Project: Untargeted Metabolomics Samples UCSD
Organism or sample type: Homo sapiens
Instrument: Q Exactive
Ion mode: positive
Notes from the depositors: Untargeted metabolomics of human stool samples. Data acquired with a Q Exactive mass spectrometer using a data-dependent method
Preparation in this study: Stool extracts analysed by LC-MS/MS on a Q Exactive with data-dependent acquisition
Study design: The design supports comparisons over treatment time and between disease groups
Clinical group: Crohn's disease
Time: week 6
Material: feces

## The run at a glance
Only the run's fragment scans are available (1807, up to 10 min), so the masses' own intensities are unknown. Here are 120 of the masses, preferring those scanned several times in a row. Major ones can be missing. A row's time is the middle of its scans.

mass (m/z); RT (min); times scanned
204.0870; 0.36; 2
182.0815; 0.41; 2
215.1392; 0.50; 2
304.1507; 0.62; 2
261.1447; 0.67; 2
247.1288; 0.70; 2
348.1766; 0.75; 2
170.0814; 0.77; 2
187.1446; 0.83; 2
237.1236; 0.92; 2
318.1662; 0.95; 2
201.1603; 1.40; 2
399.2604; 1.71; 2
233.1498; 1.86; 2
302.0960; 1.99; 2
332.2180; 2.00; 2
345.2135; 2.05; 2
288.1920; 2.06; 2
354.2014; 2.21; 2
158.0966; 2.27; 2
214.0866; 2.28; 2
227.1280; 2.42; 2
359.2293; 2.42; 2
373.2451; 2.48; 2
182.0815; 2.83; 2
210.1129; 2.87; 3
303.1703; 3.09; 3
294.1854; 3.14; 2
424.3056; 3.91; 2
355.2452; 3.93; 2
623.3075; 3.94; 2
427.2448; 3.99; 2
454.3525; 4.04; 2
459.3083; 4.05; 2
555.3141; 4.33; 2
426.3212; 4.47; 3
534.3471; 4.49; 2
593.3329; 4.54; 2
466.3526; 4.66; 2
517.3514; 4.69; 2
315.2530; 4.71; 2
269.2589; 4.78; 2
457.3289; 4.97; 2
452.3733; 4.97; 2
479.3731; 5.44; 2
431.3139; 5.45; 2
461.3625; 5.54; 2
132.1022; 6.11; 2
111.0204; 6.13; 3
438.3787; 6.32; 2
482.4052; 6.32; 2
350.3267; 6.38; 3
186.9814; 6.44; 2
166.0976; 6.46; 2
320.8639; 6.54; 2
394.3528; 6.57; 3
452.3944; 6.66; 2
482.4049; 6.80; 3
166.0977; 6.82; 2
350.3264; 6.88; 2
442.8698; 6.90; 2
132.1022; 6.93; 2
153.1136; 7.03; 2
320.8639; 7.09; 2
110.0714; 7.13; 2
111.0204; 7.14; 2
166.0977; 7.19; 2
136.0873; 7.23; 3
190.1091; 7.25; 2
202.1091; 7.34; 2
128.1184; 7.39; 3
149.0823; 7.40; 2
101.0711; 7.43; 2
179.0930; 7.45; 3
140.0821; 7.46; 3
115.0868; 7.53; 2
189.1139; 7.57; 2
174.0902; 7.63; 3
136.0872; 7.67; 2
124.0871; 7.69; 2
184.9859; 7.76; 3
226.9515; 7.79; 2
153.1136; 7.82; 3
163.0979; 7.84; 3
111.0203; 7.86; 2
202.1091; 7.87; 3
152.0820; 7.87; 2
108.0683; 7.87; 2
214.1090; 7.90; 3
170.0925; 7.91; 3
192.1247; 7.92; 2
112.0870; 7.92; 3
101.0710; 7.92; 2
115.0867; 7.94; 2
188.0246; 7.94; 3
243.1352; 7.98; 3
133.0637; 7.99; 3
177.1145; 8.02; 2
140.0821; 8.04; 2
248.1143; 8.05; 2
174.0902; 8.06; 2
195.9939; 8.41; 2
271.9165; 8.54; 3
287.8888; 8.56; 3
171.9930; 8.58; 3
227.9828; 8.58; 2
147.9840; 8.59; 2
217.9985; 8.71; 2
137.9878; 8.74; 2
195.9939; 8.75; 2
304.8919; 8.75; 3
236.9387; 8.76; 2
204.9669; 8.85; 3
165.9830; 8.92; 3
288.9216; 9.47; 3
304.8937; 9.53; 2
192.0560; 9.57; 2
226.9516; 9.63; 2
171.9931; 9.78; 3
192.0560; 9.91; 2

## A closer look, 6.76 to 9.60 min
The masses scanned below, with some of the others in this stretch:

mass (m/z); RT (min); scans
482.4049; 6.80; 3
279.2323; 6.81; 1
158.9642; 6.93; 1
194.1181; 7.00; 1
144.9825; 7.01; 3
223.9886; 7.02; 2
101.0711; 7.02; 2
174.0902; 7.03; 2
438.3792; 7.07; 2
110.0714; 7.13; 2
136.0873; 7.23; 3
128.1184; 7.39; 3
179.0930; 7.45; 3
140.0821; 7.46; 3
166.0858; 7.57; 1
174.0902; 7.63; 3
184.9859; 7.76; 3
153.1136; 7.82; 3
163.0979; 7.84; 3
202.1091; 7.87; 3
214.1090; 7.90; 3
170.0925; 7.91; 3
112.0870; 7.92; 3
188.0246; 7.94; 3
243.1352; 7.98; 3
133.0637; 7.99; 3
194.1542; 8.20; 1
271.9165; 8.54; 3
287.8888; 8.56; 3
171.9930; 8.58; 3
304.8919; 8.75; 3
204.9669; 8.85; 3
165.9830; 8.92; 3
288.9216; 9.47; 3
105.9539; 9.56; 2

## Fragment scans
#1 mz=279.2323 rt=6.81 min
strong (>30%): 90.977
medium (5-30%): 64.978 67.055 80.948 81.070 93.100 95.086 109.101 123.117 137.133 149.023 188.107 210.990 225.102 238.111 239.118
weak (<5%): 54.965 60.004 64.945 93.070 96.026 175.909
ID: Tentative composition C18H31O2+. A better scan would help confirm this. Some main peaks are unassigned, so the spectrum may be mixed.

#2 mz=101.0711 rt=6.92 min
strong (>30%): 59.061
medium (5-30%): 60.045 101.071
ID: Likely formula C4H8N2O ([M+H]+, ion C4H9N2O+). Confidence 0.82. Likely class: Carboxylic acids and derivatives.
Ranked candidates for C4H8N2O [M+H]+: 20% N-(1-aminoethylidene)acetamide, CC(=O)N=C(C)N | 5% N-(methyliminomethyl)acetamide, CN=CNC(C)=O | 75% something else
Peak formulas, by exact mass: 101.071 precursor | 60.045 C2H6NO+ | 59.061 C2H7N2+

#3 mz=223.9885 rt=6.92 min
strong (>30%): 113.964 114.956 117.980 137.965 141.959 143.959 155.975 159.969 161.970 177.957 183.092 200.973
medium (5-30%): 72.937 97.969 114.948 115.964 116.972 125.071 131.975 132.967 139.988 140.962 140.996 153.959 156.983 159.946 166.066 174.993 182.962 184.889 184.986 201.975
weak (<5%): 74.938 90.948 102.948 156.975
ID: Reads as inorganic or metal-containing ion. Confidence 0.80.

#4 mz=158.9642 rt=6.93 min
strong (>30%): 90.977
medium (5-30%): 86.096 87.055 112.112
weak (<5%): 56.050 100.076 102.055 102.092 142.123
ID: No confident match or formula.

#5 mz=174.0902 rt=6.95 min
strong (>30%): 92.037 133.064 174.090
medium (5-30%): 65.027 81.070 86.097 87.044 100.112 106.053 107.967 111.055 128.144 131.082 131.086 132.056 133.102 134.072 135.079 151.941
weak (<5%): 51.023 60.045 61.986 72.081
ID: Fragments with one fitting formula: 134.072 C7H8N3+, 132.056 C7H6N3+, 131.086 C10H11+, 100.112 C6H14N+, 86.097 C5H12N+, 81.070 C6H9+, 72.081 C4H10N+, 60.045 C2H6NO+, 51.023 C4H3+.

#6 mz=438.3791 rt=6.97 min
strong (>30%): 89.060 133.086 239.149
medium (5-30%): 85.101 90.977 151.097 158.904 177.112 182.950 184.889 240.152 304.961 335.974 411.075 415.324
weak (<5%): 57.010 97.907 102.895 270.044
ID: Likely formula C23H48O6 ([M+NH4]+, ion C23H52NO6+). Confidence 0.87.
Ranked candidates for C23H48O6 [M+NH4]+: 13% 2-[2-[2-[2-(2-tridecoxyethoxy)ethoxy]ethoxy]ethoxy]ethanol, CCCCCCCCCCCCCOCCOCCOCCOCCOCCO | 8% CCCCCCCCCCCC(C)OCCOCCOCCOCCOCCO (in silico) | 3% CCCCCCCC(CCCCC)OCCOCCOCCOCCOCCO | 76% something else
Peak formulas, by exact mass: 239.149 C10H23O6+ | 151.097 C6H15O4+ | 85.101 C6H13+

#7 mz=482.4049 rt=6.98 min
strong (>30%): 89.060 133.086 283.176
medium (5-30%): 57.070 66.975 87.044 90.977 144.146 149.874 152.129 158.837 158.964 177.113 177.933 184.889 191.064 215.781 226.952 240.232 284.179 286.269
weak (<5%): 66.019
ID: Likely formula C25H52O7 ([M+NH4]+, ion C25H56NO7+). Confidence 0.87.
Ranked candidates for C25H52O7 [M+NH4]+: 23% CCCCCCCCCCCCCOCCOCCOCCOCCOCCOCCO | 9% CCCCCCCCCCCC(C)OCCOCCOCCOCCOCCOCCO (in silico) | 68% something else
Peak formulas, by exact mass: 283.176 C12H27O7+ | 240.232 C15H30NO+ | 87.044 C4H7O2+ | 57.070 C4H9+

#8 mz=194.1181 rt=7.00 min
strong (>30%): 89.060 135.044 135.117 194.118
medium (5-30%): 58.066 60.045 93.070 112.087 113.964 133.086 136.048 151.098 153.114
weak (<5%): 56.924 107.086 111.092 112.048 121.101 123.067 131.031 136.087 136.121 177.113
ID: Tentative composition C11H16NO2+. Confidence 0.80.
Peak formulas, by exact mass: 194.118 precursor | 135.117 C10H15+ | 135.044 C8H7O2+ | 121.101 C9H13+ | 107.086 C8H11+ | 93.070 C7H9+ | 60.045 C2H6NO+ | 58.066 C3H8N+

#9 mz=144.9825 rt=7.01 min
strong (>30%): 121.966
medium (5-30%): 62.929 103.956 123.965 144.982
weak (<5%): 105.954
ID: Reads as inorganic or metal-containing ion. Confidence 0.80.

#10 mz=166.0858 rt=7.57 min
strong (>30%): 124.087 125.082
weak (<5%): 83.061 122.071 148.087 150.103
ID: Fragments with one fitting formula: 125.082 C5H9N4+, 124.087 C6H10N3+.

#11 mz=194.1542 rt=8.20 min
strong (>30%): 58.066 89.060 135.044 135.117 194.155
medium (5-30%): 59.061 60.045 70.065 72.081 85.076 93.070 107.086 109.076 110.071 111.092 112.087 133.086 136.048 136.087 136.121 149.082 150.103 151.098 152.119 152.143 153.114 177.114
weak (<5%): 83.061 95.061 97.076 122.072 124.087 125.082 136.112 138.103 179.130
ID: Tentative composition C12H20NO+. This spectrum alone may not be enough to confirm it.

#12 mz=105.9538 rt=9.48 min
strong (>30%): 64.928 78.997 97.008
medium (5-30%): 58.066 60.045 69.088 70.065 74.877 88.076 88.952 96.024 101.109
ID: No annotation.

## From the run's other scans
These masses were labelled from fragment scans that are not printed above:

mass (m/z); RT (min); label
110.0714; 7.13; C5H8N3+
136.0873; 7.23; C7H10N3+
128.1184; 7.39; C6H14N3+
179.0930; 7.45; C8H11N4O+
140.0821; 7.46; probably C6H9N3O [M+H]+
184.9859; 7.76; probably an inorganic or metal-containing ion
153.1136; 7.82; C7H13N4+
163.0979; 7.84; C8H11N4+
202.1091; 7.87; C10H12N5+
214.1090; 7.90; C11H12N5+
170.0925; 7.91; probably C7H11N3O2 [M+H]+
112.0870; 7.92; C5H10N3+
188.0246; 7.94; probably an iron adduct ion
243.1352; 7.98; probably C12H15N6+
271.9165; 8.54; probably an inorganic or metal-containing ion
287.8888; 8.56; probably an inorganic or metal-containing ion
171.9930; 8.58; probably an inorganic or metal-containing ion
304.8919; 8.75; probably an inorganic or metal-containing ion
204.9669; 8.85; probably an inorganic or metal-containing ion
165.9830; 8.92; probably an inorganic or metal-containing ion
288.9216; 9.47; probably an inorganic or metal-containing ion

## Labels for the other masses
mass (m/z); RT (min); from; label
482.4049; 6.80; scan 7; probably C25H52O7 [M+NH4]+
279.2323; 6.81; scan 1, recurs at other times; tentatively C18H31O2+ (the spectrum may be mixed) (perhaps background, or a peak's tail)
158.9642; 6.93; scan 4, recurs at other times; no label (perhaps background, or a peak's tail)
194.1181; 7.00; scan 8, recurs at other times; tentatively C11H16NO2+ (perhaps background, or a peak's tail)
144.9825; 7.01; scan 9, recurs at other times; probably an inorganic or metal-containing ion (perhaps background, or a peak's tail)
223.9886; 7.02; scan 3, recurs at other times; probably an inorganic or metal-containing ion (perhaps background, or a peak's tail)
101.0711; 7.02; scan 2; probably C4H8N2O [M+H]+
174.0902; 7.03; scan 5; no label
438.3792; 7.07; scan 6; probably C23H48O6 [M+NH4]+
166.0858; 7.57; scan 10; no label
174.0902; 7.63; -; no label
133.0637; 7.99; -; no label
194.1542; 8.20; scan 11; tentatively C12H20NO+
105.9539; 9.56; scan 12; no label